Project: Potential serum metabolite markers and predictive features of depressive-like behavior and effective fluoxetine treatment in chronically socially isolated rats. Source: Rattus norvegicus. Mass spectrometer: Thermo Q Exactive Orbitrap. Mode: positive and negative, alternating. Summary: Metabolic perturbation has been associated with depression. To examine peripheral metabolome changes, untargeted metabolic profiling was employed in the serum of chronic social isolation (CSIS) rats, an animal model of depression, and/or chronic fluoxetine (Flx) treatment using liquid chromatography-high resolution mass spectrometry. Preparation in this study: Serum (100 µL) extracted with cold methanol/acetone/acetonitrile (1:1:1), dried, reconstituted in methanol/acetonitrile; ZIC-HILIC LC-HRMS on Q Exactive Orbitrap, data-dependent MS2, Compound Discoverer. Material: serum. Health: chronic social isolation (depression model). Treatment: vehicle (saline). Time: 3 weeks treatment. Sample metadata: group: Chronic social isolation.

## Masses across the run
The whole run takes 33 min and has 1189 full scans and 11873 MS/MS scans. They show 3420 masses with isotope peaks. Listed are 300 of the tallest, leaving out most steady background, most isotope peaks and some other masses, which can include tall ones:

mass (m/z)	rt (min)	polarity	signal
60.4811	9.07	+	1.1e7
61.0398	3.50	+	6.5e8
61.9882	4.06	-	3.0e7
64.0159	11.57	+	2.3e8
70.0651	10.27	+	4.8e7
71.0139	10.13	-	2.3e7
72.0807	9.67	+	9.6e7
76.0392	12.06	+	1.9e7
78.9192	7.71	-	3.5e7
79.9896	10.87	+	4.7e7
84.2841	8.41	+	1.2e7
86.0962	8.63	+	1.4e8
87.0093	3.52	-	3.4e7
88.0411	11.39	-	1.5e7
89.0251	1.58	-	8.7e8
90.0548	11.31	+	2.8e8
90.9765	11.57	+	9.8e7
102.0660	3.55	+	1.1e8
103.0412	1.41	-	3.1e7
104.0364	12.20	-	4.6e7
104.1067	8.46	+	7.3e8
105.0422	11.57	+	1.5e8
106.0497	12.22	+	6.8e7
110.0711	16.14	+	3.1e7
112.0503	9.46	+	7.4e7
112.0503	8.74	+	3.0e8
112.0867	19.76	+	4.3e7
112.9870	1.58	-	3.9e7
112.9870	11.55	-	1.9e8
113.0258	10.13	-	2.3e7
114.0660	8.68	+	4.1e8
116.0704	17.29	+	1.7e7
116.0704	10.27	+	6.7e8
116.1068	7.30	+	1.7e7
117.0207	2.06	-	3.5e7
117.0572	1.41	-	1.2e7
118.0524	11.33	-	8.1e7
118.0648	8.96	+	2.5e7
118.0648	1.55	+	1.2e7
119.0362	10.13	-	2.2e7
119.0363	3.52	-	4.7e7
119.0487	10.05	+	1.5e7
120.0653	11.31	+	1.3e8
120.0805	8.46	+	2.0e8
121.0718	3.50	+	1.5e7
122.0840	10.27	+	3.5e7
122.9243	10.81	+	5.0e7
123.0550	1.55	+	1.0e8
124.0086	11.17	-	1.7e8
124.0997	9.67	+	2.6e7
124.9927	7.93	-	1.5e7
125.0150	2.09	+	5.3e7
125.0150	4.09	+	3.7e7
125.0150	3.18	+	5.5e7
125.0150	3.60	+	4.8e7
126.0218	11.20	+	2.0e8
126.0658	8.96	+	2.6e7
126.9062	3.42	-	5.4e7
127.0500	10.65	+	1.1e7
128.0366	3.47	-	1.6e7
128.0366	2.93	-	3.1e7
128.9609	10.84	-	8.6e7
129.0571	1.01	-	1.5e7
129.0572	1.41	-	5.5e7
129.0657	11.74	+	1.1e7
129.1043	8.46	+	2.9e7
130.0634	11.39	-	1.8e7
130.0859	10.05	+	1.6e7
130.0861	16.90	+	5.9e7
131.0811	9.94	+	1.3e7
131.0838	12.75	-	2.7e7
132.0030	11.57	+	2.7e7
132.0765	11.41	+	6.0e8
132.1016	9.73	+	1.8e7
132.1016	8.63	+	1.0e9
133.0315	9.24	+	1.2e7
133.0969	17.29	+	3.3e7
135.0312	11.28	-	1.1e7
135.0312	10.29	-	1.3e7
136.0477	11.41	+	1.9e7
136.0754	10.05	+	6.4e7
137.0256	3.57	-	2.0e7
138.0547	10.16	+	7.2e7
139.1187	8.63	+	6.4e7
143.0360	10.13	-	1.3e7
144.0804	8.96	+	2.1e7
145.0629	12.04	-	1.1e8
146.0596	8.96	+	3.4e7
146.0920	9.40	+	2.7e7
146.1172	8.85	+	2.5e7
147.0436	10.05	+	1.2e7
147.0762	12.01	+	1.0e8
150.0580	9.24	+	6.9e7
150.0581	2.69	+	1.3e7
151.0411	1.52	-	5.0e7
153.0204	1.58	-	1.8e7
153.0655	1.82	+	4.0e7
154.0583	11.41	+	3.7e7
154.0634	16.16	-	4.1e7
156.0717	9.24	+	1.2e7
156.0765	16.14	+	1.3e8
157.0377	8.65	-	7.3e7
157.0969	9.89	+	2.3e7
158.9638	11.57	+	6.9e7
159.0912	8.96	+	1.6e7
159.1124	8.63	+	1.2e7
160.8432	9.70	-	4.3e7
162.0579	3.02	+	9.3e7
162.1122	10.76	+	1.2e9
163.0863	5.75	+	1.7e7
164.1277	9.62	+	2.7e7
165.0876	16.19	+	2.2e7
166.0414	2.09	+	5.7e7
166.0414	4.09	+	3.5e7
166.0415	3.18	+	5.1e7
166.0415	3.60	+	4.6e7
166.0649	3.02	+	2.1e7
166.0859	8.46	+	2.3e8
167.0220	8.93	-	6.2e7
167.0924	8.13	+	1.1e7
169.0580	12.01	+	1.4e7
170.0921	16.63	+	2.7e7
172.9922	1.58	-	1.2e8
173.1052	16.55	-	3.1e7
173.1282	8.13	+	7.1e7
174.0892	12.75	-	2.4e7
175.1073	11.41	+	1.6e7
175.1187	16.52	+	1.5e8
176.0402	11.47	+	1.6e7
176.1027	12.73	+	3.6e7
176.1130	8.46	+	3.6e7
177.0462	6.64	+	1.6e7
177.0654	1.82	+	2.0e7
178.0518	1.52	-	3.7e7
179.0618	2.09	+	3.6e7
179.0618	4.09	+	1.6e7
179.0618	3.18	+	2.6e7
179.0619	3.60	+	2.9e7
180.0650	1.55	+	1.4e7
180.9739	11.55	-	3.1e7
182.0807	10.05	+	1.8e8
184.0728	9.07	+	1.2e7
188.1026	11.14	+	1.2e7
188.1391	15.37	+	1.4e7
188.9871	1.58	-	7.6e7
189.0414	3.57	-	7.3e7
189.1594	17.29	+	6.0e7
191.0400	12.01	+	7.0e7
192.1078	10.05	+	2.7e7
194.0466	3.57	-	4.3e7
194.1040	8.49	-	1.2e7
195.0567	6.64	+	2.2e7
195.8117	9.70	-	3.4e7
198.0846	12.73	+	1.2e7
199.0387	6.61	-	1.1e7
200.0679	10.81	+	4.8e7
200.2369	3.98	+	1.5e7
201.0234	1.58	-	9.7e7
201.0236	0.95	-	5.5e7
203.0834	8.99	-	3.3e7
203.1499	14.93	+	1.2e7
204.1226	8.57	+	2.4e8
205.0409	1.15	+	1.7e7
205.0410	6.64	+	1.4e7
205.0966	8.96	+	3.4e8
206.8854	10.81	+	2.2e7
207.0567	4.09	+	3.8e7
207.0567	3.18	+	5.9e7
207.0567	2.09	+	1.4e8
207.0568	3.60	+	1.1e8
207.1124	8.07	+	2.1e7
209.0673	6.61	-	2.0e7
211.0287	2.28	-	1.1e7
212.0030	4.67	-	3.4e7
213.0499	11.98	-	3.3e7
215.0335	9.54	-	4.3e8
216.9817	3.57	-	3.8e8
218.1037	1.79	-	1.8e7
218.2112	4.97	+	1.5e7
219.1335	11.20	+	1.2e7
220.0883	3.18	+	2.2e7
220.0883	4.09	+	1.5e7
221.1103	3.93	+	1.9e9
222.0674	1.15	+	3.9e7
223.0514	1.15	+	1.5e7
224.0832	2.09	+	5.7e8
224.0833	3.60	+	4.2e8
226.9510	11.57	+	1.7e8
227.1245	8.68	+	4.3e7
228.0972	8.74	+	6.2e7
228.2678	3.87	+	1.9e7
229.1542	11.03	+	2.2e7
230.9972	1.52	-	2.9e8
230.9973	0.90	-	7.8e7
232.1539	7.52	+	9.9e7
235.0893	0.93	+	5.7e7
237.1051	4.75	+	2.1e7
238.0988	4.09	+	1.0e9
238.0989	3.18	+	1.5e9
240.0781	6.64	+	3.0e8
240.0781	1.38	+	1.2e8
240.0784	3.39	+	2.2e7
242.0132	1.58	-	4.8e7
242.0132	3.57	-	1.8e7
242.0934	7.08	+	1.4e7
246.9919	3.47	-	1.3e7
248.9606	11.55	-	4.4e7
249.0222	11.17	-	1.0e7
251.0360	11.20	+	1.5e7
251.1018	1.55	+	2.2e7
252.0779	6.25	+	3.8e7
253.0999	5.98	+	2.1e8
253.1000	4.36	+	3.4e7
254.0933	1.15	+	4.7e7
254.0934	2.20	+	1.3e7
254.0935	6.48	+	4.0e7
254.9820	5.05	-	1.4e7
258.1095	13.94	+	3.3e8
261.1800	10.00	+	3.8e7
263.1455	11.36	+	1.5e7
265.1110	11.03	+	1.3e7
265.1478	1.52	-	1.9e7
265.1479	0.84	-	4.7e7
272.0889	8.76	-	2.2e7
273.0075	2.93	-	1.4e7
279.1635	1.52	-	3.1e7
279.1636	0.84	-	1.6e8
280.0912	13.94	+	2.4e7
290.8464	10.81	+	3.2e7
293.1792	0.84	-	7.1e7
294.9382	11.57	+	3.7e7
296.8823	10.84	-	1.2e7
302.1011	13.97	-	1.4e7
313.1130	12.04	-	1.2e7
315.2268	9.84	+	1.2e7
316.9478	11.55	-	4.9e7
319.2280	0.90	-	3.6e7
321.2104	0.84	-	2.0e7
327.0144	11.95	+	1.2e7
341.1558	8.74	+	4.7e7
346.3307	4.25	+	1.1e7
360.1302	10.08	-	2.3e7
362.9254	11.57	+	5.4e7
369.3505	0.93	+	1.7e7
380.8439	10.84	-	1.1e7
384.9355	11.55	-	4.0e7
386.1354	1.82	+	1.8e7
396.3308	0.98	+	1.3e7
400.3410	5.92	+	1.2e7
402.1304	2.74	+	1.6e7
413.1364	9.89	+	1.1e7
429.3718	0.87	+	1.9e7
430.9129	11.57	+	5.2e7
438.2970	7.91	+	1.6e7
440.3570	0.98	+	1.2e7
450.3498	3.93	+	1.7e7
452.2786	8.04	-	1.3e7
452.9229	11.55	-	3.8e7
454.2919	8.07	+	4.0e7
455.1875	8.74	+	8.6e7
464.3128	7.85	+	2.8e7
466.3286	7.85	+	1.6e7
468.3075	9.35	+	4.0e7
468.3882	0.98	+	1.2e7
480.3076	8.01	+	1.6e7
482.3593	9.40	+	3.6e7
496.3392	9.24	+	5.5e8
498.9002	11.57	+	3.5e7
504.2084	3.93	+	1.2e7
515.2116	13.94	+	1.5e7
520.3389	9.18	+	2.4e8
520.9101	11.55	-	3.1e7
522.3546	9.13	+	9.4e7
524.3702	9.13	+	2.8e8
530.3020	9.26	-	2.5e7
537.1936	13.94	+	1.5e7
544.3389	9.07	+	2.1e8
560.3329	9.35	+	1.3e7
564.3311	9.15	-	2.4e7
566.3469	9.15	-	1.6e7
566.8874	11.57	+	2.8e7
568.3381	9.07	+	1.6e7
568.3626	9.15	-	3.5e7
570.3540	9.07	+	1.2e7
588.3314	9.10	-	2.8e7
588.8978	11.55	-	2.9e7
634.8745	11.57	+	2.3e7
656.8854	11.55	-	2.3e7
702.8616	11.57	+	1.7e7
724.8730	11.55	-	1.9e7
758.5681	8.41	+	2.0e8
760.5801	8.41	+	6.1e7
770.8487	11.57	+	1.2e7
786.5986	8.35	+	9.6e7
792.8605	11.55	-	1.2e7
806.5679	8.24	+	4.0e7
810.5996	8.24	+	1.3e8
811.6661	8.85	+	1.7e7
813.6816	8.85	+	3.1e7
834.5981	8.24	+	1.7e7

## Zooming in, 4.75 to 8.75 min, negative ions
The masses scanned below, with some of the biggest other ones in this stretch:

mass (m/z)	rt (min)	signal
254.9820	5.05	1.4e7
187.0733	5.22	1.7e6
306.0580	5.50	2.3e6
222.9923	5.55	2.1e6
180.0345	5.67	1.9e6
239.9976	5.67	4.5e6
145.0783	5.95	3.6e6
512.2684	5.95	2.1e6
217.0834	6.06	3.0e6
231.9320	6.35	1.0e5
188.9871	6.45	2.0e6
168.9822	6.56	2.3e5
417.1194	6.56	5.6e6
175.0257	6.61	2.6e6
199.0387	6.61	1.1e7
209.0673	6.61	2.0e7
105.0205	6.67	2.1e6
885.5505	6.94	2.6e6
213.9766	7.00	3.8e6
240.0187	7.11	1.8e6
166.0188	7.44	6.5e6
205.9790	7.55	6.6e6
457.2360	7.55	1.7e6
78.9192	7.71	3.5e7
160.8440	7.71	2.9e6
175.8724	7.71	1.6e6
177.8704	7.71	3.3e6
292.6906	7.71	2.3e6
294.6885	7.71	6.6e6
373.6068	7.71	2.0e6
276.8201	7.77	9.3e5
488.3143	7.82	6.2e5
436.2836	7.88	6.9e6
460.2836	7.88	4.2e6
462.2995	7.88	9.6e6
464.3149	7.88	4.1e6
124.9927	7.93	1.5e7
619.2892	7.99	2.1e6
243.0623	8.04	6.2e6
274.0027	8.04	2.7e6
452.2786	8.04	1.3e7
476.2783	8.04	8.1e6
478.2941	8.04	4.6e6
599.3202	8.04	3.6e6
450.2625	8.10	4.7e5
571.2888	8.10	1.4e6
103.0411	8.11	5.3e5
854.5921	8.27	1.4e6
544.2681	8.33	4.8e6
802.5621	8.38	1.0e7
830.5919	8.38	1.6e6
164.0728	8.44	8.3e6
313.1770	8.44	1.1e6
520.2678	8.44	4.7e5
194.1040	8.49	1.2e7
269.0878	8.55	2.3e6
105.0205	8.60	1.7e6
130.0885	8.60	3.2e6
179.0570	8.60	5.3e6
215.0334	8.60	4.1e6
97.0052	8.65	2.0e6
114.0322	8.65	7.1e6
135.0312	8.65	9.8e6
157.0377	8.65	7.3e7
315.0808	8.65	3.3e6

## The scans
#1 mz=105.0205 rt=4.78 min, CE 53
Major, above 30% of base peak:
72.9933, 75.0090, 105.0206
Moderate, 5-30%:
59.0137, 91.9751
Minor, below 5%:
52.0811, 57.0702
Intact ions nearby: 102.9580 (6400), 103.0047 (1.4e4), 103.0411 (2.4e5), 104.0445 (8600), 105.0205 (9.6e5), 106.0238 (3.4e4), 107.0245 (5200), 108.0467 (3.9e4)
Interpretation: Not annotated.

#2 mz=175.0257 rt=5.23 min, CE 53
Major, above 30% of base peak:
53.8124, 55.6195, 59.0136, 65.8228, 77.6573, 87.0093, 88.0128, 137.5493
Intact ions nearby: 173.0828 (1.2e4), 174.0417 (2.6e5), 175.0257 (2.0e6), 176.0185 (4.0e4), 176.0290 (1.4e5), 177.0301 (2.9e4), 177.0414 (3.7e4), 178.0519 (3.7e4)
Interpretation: Tentative composition C6H7O6-. Much of the strong signal is not assigned to this ion.

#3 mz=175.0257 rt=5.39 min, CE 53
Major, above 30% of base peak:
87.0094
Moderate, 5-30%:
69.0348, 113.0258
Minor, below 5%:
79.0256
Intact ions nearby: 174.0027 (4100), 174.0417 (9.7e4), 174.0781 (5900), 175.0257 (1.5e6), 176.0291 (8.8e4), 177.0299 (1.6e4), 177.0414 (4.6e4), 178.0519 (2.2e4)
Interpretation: Tentative composition C6H7O6-.
Annotated peaks: m/z 69.0348 C4H5O-; m/z 87.0094 C3H3O3- (loss of C3H4O3)

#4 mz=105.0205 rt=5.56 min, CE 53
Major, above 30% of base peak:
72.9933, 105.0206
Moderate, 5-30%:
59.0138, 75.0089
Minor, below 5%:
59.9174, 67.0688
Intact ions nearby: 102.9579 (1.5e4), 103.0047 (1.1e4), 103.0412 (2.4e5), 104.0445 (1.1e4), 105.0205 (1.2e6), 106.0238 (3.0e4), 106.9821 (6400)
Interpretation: Not annotated.

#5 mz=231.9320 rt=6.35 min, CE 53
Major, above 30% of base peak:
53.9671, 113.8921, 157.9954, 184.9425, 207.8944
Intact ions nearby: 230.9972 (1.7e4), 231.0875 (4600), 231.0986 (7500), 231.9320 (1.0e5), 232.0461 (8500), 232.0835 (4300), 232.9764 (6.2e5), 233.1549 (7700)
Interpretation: Reads as inorganic or metal-containing ion.

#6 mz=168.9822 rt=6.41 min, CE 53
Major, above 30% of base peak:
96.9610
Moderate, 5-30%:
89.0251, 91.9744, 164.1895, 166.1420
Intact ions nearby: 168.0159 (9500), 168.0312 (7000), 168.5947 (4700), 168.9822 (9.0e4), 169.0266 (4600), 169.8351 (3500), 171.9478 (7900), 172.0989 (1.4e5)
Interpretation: Losses from the precursor: SO3 to 89.0251.

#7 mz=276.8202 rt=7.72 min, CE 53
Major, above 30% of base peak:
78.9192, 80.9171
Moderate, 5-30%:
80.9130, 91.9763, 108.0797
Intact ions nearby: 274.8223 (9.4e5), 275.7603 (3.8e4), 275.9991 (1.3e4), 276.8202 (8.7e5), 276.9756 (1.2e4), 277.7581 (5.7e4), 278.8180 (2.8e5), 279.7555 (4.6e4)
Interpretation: Reads as inorganic or metal-containing ion.

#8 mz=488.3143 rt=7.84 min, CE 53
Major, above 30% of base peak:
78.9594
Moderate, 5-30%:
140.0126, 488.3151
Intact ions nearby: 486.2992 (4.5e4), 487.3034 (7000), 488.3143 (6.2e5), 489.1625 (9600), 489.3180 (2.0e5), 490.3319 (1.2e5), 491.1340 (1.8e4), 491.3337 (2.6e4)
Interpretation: Formula candidates: C25H47NO6P-, score 0.86. If right, neutral C25H48NO6P, [M-H]-. If C25H47NO6P-: fragments: 140.0126 C2H7NO4P-, 78.9594 O3P-.

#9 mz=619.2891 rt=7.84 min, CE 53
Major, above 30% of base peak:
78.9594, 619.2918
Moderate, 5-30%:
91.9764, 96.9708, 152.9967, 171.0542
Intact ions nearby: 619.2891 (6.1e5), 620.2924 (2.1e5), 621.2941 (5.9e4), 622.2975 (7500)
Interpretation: A weak lead: LPI 20:4, C29H49O12P, [M-H]-.
Annotated peaks: m/z 78.9594 O3P-; m/z 96.9708 H2O4P-; m/z 152.9967 C3H6O5P-; m/z 619.2918 C29H48O12P- (precursor)

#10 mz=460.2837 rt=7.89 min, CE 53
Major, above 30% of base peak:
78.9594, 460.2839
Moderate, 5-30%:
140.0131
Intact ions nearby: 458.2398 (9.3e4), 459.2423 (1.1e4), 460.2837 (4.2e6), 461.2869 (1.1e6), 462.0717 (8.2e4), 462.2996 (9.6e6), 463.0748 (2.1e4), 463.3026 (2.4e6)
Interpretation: Tentative composition C23H43NO6P-.
Annotated peaks: m/z 78.9594 O3P-; m/z 140.0131 C2H7NO4P-; m/z 460.2839 C23H43NO6P- (precursor)

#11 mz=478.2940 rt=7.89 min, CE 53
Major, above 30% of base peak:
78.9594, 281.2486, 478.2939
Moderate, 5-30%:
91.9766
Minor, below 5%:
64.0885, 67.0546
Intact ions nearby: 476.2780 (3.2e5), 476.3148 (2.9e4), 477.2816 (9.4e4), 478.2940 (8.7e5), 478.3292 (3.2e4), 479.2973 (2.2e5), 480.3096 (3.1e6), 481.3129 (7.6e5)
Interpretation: Likely the lipid LPE 18:1 (C23H46NO7P, [M-H]-). A better scan would help confirm this.
Annotated peaks: m/z 67.0546 C5H7-; m/z 78.9594 O3P-; m/z 281.2486 C18H33O2-; m/z 478.2939 C23H45NO7P- (precursor)

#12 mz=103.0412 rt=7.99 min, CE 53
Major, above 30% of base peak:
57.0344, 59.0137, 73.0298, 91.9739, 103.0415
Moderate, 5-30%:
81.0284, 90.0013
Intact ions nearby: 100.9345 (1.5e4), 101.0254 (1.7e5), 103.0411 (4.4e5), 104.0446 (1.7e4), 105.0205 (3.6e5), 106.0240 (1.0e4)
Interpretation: No annotation.

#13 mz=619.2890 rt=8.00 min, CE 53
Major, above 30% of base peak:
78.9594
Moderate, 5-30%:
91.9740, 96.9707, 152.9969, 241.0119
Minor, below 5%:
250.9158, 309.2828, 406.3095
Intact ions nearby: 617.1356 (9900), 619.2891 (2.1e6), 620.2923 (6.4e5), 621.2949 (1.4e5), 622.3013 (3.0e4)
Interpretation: A weak lead: LPI 20:4, C29H49O12P, [M-H]-.
Annotated peaks: m/z 78.9594 O3P-; m/z 96.9707 H2O4P-; m/z 152.9969 C3H6O5P-; m/z 241.0119 C6H10O8P-

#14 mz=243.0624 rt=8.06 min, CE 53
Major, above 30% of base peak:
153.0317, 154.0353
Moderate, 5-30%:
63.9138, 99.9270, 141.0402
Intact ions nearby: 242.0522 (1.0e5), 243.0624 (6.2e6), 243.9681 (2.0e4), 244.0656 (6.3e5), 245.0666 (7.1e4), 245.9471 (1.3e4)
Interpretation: [M-H]- of C9H12N2O6; best candidate, uncertain: Pseudouridine, O=c1[nH]cc(C2OC(CO)C(O)C2O)c(=O)[nH]1. A better scan would help confirm this.
Annotated peaks: m/z 153.0317 C6H5N2O3- (loss of C3H6O3); m/z 154.0353 C3H8NO6- (loss of C6H3N)
Possible structures for C9H12N2O6 [M-H]- (probability): Pseudouridine, O=c1[nH]cc(C2OC(CO)C(O)C2O)c(=O)[nH]1, p=0.67; 5-(3,4,5-trihydroxyoxan-2-yl)-1H-pyrimidine-2,4-dione, O=c1[nH]cc(C2OCC(O)C(O)C2O)c(=O)[nH]1, p=0.04; O=C1C=NC(C2OC(CO)C(O)C2O)C(=O)N1, p=0.04; O=c1[nH]cc(C2(O)CC(O)C(CO)O2)c(=O)[nH]1, p=0.03; none of these, p=0.22

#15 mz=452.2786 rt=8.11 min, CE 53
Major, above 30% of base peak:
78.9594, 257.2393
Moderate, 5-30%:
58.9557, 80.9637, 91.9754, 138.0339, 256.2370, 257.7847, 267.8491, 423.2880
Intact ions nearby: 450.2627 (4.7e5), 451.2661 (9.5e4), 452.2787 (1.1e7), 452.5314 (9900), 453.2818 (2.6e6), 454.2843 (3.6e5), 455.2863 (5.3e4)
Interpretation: Composition C21H43NO7P-; not identified further. A better scan would help confirm this.

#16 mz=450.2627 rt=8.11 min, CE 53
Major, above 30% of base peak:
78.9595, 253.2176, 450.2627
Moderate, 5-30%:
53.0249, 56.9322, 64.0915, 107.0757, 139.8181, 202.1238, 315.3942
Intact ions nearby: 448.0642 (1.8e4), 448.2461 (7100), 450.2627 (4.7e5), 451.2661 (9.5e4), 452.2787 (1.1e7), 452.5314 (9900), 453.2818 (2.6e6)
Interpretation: A weak lead: LPE 16:1, C21H42NO7P, [M-H]-. A better scan would help confirm this.
Annotated peaks: m/z 78.9595 O3P-; m/z 202.1238 C13H16NO-; m/z 253.2176 C16H29O2-; m/z 450.2627 C21H41NO7P- (precursor)

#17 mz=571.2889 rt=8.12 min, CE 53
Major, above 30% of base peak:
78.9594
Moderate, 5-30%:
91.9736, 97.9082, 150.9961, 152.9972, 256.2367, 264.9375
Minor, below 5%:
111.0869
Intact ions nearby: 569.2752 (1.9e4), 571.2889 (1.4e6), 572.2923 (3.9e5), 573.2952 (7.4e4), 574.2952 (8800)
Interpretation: A weak lead: LPI 16:0, C25H49O12P, [M-H]-. A better scan would help confirm this.
Annotated peaks: m/z 78.9594 O3P-; m/z 152.9972 C3H6O5P-

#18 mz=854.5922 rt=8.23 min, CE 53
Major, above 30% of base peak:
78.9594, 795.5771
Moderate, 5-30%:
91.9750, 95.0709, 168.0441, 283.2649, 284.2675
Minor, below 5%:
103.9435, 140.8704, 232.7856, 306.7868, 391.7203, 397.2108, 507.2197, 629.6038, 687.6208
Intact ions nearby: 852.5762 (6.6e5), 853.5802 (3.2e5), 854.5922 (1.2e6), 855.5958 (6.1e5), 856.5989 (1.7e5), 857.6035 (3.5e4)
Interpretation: Ion C47H85NO10P-, likely [M+HCOO]- of C46H84NO8P; structure open. A better scan would help confirm this.
Annotated peaks: m/z 78.9594 O3P-; m/z 168.0441 C4H11NO4P-; m/z 283.2649 C18H35O2-

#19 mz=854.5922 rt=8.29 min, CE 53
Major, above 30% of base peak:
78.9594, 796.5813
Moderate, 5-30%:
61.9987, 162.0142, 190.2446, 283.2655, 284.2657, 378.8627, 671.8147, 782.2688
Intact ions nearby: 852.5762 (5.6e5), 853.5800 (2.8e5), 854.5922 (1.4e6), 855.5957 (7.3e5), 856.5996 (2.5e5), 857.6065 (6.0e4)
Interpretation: Tentative composition C47H85NO10P-. A better scan would help confirm this.

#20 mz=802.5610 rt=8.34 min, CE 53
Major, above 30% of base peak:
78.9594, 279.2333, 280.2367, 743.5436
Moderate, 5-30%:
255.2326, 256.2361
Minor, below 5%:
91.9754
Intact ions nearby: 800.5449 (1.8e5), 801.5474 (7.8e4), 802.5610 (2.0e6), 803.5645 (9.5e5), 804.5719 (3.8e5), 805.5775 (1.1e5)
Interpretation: Ion C43H81NO10P-, likely [M+HCOO]- of C42H80NO8P; structure open. Class: Glycerophospholipids. A better scan would help confirm this.
Annotated peaks: m/z 78.9594 O3P-; m/z 279.2333 C18H31O2-

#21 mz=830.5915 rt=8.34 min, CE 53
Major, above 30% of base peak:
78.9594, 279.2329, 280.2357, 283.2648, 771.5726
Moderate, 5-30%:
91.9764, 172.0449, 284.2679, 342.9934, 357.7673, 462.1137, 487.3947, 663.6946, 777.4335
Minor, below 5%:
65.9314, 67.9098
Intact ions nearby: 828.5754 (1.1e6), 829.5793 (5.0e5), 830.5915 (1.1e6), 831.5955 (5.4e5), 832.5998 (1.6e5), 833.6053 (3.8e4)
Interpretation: Ion C45H85NO10P-, likely [M+HCOO]- of C44H84NO8P; structure open. A better scan would help confirm this.
Annotated peaks: m/z 78.9594 O3P-; m/z 279.2329 C18H31O2-; m/z 283.2648 C18H35O2-; m/z 487.3947 C28H56O4P-

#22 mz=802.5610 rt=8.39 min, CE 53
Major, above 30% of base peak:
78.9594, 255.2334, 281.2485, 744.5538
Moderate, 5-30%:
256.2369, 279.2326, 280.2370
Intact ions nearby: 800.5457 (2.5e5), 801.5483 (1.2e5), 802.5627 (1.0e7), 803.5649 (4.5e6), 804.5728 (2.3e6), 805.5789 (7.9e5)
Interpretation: Ion C43H81NO10P-, likely [M+HCOO]- of C42H80NO8P; structure open. A better scan would help confirm this.
Annotated peaks: m/z 78.9594 O3P-; m/z 255.2334 C16H31O2-; m/z 281.2485 C18H33O2-

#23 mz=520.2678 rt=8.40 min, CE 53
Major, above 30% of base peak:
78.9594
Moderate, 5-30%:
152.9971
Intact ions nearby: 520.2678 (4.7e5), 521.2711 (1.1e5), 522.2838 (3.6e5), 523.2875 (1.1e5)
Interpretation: Ion C24H43NO9P-, likely [M-H]- of C24H44NO9P; structure open.
Annotated peaks: m/z 78.9594 O3P-; m/z 152.9971 C3H6O5P-

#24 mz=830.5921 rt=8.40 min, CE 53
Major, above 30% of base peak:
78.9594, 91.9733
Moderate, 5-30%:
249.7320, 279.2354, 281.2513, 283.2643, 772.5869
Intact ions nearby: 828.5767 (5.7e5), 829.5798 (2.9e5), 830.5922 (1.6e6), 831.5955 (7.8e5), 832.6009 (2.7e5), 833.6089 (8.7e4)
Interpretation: Ion C45H85NO10P-, likely [M+HCOO]- of C44H84NO8P; structure open. Class: Glycerophospholipids. A better scan would help confirm this.
Annotated peaks: m/z 78.9594 O3P-; m/z 283.2643 C18H35O2-; m/z 772.5869 C43H83NO8P- (loss of C2H2O2)

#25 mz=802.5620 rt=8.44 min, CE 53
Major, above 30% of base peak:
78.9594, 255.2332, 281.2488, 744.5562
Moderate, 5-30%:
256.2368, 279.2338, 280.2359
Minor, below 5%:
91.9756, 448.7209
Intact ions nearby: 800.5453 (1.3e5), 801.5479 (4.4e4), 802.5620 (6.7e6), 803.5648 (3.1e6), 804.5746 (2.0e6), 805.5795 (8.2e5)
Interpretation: Ion C43H81NO10P-, likely [M+HCOO]- of C42H80NO8P; structure open. Class: Glycerophospholipids. A better scan would help confirm this.
Annotated peaks: m/z 78.9594 O3P-; m/z 255.2332 C16H31O2-; m/z 279.2338 C18H31O2-; m/z 281.2488 C18H33O2-; m/z 744.5562 C41H79NO8P- (loss of C2H2O2)

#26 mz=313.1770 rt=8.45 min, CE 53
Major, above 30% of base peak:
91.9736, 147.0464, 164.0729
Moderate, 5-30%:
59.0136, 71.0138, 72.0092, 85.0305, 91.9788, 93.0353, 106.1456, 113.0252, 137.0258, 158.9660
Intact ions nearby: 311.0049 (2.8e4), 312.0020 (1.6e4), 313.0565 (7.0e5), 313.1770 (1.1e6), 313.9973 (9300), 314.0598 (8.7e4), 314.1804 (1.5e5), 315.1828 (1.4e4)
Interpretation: No confident match or formula.

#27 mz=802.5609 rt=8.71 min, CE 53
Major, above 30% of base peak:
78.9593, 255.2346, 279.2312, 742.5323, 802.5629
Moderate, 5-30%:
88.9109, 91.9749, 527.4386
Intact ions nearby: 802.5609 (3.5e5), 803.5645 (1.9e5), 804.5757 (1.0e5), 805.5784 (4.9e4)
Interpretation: Ion C43H81NO10P-, likely [M+HCOO]- of C42H80NO8P; structure open.
Annotated peaks: m/z 78.9593 O3P-; m/z 255.2346 C16H31O2-; m/z 802.5629 C43H81NO10P- (precursor)

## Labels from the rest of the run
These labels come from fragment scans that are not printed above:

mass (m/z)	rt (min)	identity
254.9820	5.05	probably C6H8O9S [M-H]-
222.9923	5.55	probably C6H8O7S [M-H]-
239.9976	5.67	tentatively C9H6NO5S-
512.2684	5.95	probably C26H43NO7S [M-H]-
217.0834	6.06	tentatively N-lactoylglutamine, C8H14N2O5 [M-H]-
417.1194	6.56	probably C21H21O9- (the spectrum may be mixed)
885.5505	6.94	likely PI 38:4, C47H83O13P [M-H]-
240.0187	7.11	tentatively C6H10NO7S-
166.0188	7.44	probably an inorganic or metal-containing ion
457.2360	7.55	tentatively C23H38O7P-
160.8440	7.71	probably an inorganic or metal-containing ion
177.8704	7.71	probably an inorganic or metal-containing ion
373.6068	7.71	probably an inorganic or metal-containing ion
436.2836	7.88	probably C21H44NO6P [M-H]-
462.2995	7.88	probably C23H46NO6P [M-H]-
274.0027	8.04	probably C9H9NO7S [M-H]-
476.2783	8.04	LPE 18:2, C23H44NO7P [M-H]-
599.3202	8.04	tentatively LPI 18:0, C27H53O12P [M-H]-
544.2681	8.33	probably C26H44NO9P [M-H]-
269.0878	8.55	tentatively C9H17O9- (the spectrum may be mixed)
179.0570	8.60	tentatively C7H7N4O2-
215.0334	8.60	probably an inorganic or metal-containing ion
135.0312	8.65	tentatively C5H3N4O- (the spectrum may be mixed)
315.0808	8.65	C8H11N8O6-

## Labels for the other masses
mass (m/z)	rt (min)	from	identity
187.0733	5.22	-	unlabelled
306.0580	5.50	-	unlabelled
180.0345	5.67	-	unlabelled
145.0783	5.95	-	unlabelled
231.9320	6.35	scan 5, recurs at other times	probably an inorganic or metal-containing ion (perhaps background, or a peak's tail)
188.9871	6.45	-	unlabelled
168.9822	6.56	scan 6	unlabelled
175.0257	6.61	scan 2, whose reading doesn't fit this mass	unlabelled
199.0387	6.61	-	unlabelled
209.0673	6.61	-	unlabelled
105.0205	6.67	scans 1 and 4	unlabelled
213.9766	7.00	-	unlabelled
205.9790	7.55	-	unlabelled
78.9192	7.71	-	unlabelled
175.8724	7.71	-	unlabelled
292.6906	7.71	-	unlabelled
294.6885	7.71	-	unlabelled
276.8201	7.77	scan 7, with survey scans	probably an isotope peak of 274.8223
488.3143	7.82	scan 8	unlabelled
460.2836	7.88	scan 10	tentatively C23H43NO6P-
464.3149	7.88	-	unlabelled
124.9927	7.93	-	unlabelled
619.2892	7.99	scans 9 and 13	tentatively LPI 20:4, C29H49O12P [M-H]-
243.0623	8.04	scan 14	tentatively Pseudouridine, C9H12N2O6 [M-H]-
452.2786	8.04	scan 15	probably C21H43NO7P-
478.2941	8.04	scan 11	likely LPE 18:1, C23H46NO7P [M-H]-
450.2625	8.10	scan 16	tentatively LPE 16:1, C21H42NO7P [M-H]-
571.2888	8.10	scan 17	tentatively LPI 16:0, C25H49O12P [M-H]-
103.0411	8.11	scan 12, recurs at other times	unlabelled (perhaps background, or a peak's tail)
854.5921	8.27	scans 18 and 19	probably C46H84NO8P [M+HCOO]-
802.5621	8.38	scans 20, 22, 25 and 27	probably C42H80NO8P [M+HCOO]-
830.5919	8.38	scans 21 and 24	probably C44H84NO8P [M+HCOO]-
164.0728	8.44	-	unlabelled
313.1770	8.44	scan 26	unlabelled
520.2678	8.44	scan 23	probably C24H44NO9P [M-H]-
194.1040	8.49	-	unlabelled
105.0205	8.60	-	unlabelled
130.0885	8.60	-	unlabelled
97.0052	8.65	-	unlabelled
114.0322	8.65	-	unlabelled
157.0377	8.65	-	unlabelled